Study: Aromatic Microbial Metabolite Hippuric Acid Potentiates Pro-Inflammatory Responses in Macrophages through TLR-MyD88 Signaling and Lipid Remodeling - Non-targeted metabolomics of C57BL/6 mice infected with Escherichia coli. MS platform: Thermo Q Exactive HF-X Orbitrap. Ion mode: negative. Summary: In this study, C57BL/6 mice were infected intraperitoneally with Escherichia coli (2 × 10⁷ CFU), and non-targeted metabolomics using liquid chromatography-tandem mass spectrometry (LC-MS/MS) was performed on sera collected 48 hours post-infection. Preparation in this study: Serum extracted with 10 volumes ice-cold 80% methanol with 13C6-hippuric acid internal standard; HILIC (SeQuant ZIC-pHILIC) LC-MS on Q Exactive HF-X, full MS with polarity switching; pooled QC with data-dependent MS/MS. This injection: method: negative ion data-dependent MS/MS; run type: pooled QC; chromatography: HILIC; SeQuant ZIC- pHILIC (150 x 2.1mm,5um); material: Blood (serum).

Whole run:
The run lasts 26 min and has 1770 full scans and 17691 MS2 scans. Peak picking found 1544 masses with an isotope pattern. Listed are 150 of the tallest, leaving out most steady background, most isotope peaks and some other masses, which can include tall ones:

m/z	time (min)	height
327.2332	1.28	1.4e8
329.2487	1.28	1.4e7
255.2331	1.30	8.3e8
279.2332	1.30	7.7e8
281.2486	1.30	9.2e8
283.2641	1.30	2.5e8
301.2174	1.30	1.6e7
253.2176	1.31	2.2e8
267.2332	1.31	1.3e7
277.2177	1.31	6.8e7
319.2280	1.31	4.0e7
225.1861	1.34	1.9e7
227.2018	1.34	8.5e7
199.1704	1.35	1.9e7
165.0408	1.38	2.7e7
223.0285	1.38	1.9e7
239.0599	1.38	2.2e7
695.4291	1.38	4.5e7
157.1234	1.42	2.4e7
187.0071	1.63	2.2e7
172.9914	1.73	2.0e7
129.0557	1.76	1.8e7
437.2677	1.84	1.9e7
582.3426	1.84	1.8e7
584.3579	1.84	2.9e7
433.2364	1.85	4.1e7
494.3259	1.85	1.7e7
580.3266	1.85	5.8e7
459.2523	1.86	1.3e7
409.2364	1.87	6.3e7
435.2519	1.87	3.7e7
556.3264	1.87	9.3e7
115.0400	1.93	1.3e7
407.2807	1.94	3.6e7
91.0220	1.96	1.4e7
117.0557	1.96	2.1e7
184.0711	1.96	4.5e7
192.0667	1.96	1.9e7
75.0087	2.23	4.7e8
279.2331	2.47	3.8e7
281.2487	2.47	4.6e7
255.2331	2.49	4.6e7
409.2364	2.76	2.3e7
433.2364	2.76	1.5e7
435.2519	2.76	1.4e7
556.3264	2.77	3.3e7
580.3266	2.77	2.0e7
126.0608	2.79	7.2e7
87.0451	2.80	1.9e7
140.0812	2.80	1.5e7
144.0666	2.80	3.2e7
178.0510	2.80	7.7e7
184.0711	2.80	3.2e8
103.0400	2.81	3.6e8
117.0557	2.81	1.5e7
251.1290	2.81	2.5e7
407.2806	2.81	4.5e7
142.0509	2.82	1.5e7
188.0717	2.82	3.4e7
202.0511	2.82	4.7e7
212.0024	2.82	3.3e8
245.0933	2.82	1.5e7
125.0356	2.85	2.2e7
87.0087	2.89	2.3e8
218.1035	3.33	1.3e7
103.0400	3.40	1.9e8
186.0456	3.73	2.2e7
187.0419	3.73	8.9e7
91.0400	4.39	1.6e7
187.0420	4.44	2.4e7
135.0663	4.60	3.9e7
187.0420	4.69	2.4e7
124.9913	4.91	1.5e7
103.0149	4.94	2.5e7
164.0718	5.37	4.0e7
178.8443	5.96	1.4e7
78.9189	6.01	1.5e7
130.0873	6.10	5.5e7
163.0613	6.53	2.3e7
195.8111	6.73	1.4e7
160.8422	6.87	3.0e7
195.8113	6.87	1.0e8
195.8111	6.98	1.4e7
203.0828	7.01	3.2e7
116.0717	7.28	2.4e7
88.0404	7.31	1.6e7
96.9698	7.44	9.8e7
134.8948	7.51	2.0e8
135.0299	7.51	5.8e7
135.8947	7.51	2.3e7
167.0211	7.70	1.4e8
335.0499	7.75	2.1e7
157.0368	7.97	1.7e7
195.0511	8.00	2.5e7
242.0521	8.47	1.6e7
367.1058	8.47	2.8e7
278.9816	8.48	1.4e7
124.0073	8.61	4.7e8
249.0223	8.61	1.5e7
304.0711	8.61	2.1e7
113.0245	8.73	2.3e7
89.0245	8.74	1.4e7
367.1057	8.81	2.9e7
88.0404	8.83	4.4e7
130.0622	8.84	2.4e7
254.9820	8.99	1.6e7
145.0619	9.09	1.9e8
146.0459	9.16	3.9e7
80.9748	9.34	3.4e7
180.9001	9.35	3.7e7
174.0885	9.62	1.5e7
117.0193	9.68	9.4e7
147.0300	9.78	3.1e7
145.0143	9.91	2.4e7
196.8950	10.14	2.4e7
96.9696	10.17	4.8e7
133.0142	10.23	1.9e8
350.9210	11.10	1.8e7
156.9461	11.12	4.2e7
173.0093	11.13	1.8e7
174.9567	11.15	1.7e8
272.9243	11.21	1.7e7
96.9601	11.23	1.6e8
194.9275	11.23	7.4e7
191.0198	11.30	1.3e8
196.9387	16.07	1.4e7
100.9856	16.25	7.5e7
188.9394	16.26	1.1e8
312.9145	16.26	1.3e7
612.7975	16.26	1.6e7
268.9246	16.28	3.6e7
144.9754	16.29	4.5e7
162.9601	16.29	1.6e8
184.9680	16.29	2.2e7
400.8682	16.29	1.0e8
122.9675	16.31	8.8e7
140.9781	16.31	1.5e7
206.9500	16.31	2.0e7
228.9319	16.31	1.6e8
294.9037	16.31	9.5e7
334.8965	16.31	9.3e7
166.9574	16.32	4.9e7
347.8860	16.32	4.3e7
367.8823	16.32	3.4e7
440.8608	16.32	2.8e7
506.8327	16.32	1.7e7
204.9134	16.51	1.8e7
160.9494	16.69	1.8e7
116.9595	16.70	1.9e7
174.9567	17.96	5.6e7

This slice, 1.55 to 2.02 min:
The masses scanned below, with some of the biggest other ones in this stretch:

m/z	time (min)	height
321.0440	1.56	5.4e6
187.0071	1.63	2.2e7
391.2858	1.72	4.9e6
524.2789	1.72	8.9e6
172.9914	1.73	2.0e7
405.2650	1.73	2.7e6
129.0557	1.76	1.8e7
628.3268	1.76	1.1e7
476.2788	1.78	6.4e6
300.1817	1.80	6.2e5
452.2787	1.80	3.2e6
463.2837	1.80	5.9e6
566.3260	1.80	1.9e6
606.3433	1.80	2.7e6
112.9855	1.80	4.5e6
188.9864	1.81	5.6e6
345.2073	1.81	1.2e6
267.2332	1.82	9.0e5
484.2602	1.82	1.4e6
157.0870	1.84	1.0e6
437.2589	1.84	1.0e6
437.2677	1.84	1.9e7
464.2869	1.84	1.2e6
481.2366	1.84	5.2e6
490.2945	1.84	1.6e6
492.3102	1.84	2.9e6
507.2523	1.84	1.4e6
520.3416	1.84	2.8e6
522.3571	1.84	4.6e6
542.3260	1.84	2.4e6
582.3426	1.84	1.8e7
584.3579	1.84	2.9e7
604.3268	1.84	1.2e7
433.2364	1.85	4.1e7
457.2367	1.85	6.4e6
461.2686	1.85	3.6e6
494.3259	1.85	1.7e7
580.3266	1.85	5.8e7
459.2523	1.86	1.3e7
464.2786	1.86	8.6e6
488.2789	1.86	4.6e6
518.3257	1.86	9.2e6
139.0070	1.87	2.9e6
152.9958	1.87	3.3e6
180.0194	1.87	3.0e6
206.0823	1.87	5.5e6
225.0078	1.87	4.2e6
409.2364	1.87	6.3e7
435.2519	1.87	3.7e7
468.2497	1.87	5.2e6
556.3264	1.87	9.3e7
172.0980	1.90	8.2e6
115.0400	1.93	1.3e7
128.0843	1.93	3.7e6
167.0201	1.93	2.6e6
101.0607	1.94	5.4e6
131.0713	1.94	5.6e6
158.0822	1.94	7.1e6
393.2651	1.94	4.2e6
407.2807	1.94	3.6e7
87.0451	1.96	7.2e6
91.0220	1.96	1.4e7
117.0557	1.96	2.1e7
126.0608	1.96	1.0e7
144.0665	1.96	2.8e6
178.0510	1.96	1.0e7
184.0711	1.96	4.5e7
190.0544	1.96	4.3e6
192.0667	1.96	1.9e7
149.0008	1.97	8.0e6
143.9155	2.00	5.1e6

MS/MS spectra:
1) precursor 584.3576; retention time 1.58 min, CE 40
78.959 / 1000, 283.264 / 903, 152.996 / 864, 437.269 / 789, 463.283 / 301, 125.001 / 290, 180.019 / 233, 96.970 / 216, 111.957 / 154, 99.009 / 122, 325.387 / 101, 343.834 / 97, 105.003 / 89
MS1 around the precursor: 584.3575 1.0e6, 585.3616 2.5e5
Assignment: Formula only (level 4): ion C27H55NO10P-; adduct uncertain.
Fragment ions: 78.959: O3P- | 96.970: H2O4P- | 99.009: C4H3O3- | 125.001: C2H6O4P- | 152.996: C3H6O5P- | 283.264: C18H35O2- | 437.269: C21H42O7P- | 463.283: C23H44O7P-

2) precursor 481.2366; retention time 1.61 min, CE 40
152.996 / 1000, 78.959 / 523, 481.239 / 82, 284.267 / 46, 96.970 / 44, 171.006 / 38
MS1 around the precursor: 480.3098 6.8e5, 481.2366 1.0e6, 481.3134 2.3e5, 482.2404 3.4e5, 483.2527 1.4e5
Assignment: Likely formula C25H39O7P ([M-H]-, ion C25H38O7P-). (p = 0.95).
Fragment ions: 78.959: O3P- | 96.970: H2O4P- | 152.996: C3H6O5P- | 481.239: C25H38O7P- precursor

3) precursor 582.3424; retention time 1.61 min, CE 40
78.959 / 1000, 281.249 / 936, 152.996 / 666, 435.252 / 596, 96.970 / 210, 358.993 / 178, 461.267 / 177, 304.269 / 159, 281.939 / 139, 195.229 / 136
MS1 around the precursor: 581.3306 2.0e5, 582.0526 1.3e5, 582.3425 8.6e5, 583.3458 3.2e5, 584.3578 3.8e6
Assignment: Ranked ion formulas (unconfirmed): C27H53NO10P-, score 0.77. Under C27H53NO10P-: fragments: 461.267 C23H42O7P-, 435.252 C21H40O7P-, 281.249 C18H33O2-, 152.996 C3H6O5P-, 96.970 H2O4P-, 78.959 O3P-. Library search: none.

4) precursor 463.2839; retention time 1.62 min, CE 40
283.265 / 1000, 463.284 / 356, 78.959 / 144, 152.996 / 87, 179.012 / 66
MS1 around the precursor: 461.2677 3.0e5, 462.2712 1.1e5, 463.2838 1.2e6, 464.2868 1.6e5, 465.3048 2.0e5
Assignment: Comes out with scan 1, which has this ion among its fragments, so it may be a piece formed before the scan. Without that clue: Likely formula C23H45O7P ([M-H]-, ion C23H44O7P-). (p = 0.96).
Fragment ions: 78.959: O3P- | 152.996: C3H6O5P- | 179.012: C5H8O5P- | 283.265: C18H35O2- | 463.284: C23H44O7P- precursor

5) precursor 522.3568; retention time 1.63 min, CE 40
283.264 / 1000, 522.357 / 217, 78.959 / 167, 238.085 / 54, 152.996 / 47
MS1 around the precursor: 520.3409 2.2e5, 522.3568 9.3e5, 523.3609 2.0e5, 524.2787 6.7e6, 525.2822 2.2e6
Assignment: Ion formula C26H53NO7P-; adduct and structure open. (p = 1.00).
Fragment ions: 78.959: O3P- | 152.996: C3H6O5P- | 238.085: C8H17NO5P- | 283.264: C18H35O2- | 522.357: C26H53NO7P- precursor

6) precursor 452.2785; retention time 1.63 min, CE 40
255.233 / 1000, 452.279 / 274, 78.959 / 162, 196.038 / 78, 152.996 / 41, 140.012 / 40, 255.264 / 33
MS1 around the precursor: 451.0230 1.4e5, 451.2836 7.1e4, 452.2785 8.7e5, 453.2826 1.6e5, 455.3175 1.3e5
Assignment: lysophosphatidylethanolamine; LPE 16:0; C21H44NO7P; [M-H]-. The spectrum gives chain length, not branching or attachment site.
Fragment ions: 78.959: O3P- | 152.996: C3H6O5P- | 196.038: C5H11NO5P- | 255.233: C16H31O2- | 452.279: C21H43NO7P- precursor

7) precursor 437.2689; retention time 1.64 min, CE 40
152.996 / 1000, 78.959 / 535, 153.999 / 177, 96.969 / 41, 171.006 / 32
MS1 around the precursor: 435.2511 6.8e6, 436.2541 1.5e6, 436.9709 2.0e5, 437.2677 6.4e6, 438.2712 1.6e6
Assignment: Comes out with scan 1, which has this ion among its fragments, so it may be a piece broken off in the ion source. Going by this scan only: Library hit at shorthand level: LPA 18:0 | C21H43O7P | [M-H]-.
Fragment ions: 78.959: O3P- | 96.969: H2O4P- | 152.996: C3H6O5P- | 171.006: C3H8O6P-

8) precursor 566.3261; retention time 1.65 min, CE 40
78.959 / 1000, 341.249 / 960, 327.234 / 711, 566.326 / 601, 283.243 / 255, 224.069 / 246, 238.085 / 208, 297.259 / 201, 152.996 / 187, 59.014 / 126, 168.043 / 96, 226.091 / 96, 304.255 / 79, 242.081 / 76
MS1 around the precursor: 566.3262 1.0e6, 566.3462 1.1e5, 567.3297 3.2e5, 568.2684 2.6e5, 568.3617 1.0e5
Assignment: Ranked ion formulas (unconfirmed): C30H49NO7P-, score 0.89. The first would be C30H50NO7P as [M-H]-. Under C30H49NO7P-: fragments: 341.249 C23H33O2-, 327.234 C22H31O2-, 297.259 C22H33-, 283.243 C21H31-, 242.081 C7H17NO6P-, 238.085 C8H17NO5P-, 224.069 C7H15NO5P-, 168.043 C4H11NO4P-, 152.996 C3H6O5P-, 78.959 O3P-, 59.014 C2H3O2-. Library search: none.

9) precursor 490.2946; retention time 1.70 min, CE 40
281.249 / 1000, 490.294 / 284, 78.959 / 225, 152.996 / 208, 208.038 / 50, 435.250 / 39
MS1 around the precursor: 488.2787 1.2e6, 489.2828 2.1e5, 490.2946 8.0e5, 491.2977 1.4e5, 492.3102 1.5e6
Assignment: Formula C24H46NO7P ([M-H]-), rings plus double bonds: 3. No structure assigned.
Fragment ions: 78.959: O3P- | 152.996: C3H6O5P- | 208.038: C6H11NO5P- | 281.249: C18H33O2- | 490.294: C24H45NO7P- precursor

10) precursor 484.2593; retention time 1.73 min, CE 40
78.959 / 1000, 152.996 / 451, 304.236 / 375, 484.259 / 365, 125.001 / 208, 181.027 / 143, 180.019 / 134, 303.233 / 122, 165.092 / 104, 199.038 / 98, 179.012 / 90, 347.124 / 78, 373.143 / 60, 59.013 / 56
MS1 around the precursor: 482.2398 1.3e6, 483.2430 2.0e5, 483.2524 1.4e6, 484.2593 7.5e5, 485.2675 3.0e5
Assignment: No confident formula. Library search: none.

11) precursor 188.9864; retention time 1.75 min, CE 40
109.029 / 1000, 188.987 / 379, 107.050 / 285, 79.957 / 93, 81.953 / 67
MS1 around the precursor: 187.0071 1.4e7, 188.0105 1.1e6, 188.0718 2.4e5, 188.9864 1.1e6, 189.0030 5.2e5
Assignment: Likely formula C6H6O5S ([M-H]-, ion C6H5O5S-). (p = 1.00).
Candidates for C6H6O5S [M-H]-, with the chance of each: Pyrocatechol sulfate, O=S(=O)(O)Oc1ccccc1O 36% | Quinol sulfate, O=S(=O)(O)Oc1ccc(O)cc1 5% | 2,6-dioxocyclohex-3-ene-1-sulfonic acid, O=C1C=CCC(=O)C1S(=O)(=O)O 3% | not listed 56%
Fragment ions: 109.029: C6H5O2- loss of SO3 | 188.987: C6H5O5S- precursor

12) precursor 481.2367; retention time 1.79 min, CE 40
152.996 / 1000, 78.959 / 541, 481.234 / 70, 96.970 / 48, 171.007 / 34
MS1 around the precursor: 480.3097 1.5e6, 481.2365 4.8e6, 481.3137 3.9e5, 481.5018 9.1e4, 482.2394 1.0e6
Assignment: Likely formula C25H39O7P ([M-H]-, ion C25H38O7P-). (p = 0.95).
Fragment ions: 78.959: O3P- | 96.970: H2O4P- | 152.996: C3H6O5P- | 481.234: C25H38O7P- precursor

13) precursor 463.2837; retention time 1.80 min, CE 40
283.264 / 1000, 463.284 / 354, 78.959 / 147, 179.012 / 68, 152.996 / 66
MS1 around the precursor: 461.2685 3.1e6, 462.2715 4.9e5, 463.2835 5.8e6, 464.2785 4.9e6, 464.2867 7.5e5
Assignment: This mass peaks at the same time as that of scan 1, which has this ion among its fragments, so it may be a piece broken off in the ion source. Going by this scan only: Likely formula C23H45O7P ([M-H]-, ion C23H44O7P-). (p = 0.96). Likely class: Glycerophospholipids.
Fragment ions: 78.959: O3P- | 152.996: C3H6O5P- | 179.012: C5H8O5P- | 283.264: C18H35O2- | 463.284: C23H44O7P- precursor

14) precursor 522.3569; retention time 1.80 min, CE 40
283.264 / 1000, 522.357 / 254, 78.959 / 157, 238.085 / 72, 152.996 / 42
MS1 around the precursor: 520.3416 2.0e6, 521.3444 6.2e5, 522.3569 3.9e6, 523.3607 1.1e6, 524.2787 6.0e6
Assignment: Tentatively the lipid LPC 18:0 (C26H54NO7P, [M-H]-). (p = 0.56).
Fragment ions: 78.959: O3P- | 152.996: C3H6O5P- | 238.085: C8H17NO5P- | 283.264: C18H35O2- | 522.357: C26H53NO7P- precursor

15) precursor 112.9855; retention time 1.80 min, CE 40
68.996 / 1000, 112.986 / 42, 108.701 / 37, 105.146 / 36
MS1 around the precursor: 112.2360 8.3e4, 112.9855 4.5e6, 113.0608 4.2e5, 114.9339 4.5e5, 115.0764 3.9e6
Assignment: Likely Trifluoroacetic acid, O=C(O)C(F)(F)F (C2HF3O2, [M-H]-). This scan alone may not settle the call. (p = 0.72).
Candidates for C2HF3O2 [M-H]-, with the chance of each: Trifluoroacetic acid, O=C(O)C(F)(F)F 72% | not listed 28%
Fragment ions: 68.996: CF3- loss of CO2 | 112.986: C2F3O2- precursor

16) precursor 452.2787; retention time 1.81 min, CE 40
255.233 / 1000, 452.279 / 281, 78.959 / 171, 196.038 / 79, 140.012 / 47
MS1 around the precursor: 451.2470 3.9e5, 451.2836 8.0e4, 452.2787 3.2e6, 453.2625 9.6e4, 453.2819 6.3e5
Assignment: Lipid: LPE 16:0 (C21H44NO7P, [M-H]-). The spectrum gives chain length, not branching or attachment site.
Fragment ions: 78.959: O3P- | 140.012: C2H7NO4P- | 196.038: C5H11NO5P- | 255.233: C16H31O2- | 452.279: C21H43NO7P- precursor

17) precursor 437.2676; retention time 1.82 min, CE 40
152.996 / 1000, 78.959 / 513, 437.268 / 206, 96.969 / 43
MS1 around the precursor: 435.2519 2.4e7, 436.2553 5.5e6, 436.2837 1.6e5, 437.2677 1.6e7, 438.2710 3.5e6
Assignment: This mass peaks at the same time as that of scan 1, whose fragments include this mass, so it may be a piece formed before the scan. Going by this scan only: Lipid LPA 18:0 (C21H43O7P, [M-H]-), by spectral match. Branching and the place of the chain on the backbone are not determined.
Fragment ions: 78.959: O3P- | 96.969: H2O4P- | 152.996: C3H6O5P- | 437.268: C21H42O7P- precursor

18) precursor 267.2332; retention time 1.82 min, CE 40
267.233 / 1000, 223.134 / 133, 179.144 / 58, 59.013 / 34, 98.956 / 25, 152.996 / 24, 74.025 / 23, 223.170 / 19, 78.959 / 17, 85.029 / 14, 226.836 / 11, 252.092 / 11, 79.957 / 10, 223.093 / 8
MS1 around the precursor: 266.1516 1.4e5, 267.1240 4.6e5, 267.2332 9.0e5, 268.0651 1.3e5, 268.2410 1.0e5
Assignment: Best ion formula, uncertain: C17H31O2-.

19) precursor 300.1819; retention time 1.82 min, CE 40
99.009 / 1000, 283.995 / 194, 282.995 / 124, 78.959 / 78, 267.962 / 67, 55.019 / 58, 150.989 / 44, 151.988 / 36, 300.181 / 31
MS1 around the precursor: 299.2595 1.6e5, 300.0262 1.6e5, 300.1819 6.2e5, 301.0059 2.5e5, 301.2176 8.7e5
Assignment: Ranked ion formulas (unconfirmed): C15H26NO5-, score 0.34. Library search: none.

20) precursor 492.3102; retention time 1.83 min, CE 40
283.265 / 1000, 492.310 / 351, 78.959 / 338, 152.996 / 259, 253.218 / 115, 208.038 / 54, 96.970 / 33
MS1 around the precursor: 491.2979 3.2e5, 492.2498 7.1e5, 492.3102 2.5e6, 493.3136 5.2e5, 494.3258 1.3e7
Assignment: Best formula C24H48NO7P as [M-H]-; not identified further.
Fragment ions: 78.959: O3P- | 152.996: C3H6O5P- | 208.038: C6H11NO5P- | 253.218: C16H29O2- | 283.265: C18H35O2- | 492.310: C24H47NO7P- precursor

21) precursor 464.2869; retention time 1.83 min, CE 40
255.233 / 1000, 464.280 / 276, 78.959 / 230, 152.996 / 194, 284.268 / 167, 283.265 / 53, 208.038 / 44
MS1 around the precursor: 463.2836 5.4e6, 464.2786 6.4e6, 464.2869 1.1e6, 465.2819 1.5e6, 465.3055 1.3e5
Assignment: Likely formula C23H45O7P ([M-H]-, ion C23H44O7P-). (p = 0.89) Likely class: Glycerophospholipids. What was isolated is the M+1 isotope of that ion. The spectrum may be mixed.

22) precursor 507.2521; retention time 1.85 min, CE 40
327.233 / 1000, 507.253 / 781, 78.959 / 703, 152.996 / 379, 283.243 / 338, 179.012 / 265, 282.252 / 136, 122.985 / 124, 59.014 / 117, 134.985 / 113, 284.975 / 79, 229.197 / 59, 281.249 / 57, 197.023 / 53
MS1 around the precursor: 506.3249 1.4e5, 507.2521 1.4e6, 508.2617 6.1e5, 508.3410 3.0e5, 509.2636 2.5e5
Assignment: Ranked ion formulas (unconfirmed): C27H40O7P-, score 0.82. The first would be C27H41O7P as [M-H]-. Under C27H40O7P-: assigned product ions: 327.233 C22H31O2-, 283.243 C21H31-, 281.249 C18H33O2-, 229.197 C17H25-, 179.012 C5H8O5P-, 152.996 C3H6O5P-, 134.985 C3H4O4P-, 122.985 C2H4O4P-, 78.959 O3P-, 59.014 C2H3O2-. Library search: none.

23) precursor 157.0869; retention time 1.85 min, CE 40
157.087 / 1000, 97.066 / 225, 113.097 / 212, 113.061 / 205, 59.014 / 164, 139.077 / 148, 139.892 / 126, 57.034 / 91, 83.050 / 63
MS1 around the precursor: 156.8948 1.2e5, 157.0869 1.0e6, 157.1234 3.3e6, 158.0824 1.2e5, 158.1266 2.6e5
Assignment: Ion formula C8H13O3-; adduct and structure open. (p = 0.99).
Fragment ions: 57.034: C3H5O- | 59.014: C2H3O2- loss of C6H10O | 83.050: C5H7O- loss of C3H6O2 | 97.066: C6H9O- loss of C2H4O2 | 113.061: C6H9O2- loss of C2H4O | 113.097: C7H13O- loss of CO2 | 139.077: C8H11O2- loss of H2O | 157.087: C8H13O3- precursor

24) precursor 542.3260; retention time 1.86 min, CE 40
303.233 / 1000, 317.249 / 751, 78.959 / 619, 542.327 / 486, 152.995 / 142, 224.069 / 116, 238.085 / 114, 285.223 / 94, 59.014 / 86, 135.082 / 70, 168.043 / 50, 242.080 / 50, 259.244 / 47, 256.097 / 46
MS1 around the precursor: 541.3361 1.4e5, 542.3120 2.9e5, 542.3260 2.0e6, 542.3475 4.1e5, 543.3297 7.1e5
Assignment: Likely formula C28H50NO7P ([M-H]-, ion C28H49NO7P-). (p = 0.91). Likely class: Glycerophospholipids.
Fragment ions: 59.014: C2H3O2- | 78.959: O3P- | 135.082: C9H11O- | 152.995: C3H6O5P- | 168.043: C4H11NO4P- | 224.069: C7H15NO5P- | 238.085: C8H17NO5P- | 242.080: C7H17NO6P- | 285.223: C20H29O- | 303.233: C20H31O2- | 317.249: C21H33O2- | 542.327: C28H49NO7P- precursor

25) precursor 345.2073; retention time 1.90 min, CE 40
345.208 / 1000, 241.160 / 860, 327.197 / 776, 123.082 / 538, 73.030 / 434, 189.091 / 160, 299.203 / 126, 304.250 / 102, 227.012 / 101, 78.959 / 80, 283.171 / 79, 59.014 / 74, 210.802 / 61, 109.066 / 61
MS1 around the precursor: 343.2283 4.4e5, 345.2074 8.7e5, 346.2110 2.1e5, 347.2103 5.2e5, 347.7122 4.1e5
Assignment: C21H30O4, [M-H]-: Corticosterone or an isomer (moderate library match). C(=O)(CO)C1CCC2C3CCC4=CC(=O)CCC4(C)C3C(O)CC12C.
Fragment ions: 59.014: C2H3O2- | 73.030: C3H5O2- | 109.066: C7H9O- | 123.082: C8H11O- | 189.091: C12H13O2- | 241.160: C17H21O- | 283.171: C19H23O2- loss of C2H6O2 | 327.197: C21H27O3- loss of H2O | 345.208: C21H29O4- precursor

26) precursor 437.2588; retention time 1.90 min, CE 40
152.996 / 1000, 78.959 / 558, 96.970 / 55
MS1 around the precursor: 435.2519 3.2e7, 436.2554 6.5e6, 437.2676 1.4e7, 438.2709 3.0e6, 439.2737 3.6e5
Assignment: Tentatively the lipid LPA 18:1 (C21H41O7P, [M-H]-). What was isolated is the M+2 isotope of that ion. (p = 0.61) The spectrum may be mixed.

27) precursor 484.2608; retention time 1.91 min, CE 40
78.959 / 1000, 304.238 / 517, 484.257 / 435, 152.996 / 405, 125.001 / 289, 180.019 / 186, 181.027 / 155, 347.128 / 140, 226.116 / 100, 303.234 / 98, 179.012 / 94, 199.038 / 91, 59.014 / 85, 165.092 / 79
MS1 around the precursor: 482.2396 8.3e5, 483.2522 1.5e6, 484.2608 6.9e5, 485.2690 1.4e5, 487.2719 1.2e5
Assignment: No confident formula. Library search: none.

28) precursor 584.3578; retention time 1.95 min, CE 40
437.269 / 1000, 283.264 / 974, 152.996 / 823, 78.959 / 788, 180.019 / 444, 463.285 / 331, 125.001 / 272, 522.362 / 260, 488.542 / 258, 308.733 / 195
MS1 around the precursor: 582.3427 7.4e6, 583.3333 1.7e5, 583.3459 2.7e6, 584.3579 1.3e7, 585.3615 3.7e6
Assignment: Ranked ion formulas (unconfirmed): C27H55NO10P-, score 0.89. Under C27H55NO10P-: fragment formulas: 437.269 C21H42O7P-, 283.264 C18H35O2-, 152.996 C3H6O5P-, 125.001 C2H6O4P-, 78.959 O3P-. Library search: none.

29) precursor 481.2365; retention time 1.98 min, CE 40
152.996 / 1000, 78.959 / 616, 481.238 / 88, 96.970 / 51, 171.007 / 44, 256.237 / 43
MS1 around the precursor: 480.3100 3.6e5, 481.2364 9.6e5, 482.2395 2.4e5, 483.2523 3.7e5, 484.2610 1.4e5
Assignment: Ion formula C25H38O7P-; adduct and structure open. (p = 0.97).
Fragment ions: 78.959: O3P- | 96.970: H2O4P- | 152.996: C3H6O5P- | 171.007: C3H8O6P- | 481.238: C25H38O7P- precursor

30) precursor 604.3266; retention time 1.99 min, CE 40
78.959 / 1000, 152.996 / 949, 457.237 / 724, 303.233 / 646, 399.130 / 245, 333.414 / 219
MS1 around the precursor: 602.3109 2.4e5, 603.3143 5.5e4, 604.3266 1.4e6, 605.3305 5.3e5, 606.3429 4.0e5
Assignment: Ranked ion formulas (unconfirmed): C29H51NO10P-, score 0.68. The first would be C29H52NO10P as [M-H]-. Under C29H51NO10P-: fragment formulas: 457.237 C23H38O7P-, 303.233 C20H31O2-, 152.996 C3H6O5P-, 78.959 O3P-. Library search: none.

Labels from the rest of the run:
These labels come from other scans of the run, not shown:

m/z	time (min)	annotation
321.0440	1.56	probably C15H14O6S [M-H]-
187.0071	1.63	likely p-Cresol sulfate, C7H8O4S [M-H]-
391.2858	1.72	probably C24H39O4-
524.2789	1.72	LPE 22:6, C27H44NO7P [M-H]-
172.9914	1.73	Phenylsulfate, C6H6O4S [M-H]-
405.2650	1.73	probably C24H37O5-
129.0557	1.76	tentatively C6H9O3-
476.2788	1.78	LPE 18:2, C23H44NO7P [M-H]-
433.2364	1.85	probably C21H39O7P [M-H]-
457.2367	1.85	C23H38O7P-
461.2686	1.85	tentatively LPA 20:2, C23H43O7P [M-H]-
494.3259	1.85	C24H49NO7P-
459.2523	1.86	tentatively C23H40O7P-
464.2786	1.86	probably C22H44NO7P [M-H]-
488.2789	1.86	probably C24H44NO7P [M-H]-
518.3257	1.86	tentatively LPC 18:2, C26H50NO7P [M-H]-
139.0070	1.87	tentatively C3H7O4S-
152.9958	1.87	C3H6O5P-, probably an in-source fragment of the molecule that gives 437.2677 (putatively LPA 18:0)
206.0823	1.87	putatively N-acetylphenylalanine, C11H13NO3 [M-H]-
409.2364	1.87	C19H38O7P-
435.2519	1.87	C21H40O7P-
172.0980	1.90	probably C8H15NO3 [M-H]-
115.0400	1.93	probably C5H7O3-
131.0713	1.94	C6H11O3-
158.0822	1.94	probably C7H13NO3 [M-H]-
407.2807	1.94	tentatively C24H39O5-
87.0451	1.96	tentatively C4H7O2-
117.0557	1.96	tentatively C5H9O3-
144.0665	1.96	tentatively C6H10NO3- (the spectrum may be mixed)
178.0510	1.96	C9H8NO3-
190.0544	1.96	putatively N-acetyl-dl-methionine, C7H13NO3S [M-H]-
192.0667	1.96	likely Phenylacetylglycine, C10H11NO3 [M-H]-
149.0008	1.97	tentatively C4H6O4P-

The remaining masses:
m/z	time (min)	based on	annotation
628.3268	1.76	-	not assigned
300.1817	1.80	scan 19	not assigned
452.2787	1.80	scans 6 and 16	LPE 16:0, C21H44NO7P [M-H]-
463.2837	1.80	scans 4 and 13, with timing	C23H44O7P-, probably an in-source fragment of the molecule that gives 584.3579 (C27H55NO10P-)
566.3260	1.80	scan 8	not assigned
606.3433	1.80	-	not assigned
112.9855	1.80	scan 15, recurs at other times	likely Trifluoroacetic acid, C2HF3O2 [M-H]-, usually a lab contaminant (perhaps background, or a peak's tail)
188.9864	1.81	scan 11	probably C6H6O5S [M-H]-
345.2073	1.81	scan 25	tentatively Corticosterone or an isomer, C21H30O4 [M-H]-
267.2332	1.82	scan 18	tentatively C17H31O2-
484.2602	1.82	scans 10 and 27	not assigned
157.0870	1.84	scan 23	C8H13O3-
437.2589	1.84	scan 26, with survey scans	probably an isotope peak of 435.2519
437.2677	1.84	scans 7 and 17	putatively LPA 18:0, C21H43O7P [M-H]-
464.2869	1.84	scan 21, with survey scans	probably an isotope peak of 463.2837
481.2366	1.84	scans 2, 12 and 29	probably C25H39O7P [M-H]-
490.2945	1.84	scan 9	probably C24H46NO7P [M-H]-
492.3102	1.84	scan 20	probably C24H48NO7P [M-H]-
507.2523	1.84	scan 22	not assigned
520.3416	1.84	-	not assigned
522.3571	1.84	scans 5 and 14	tentatively LPC 18:0, C26H54NO7P [M-H]-
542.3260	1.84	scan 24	probably C28H50NO7P [M-H]-
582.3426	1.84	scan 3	not assigned
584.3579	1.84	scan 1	C27H55NO10P-
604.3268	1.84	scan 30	not assigned
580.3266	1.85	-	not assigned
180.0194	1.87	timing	probably an in-source fragment of the molecule that gives 584.3579 (C27H55NO10P-)
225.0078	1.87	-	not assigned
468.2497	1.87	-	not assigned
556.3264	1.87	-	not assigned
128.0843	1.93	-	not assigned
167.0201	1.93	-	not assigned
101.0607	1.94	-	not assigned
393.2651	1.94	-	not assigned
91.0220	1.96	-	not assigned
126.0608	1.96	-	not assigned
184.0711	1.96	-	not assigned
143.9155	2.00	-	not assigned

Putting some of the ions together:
- At 1.84 min, 2 masses probably come from one molecule, putatively LPA 18:0 (C21H43O7P): 437.2677 [M-H]- and 152.9958 fragment.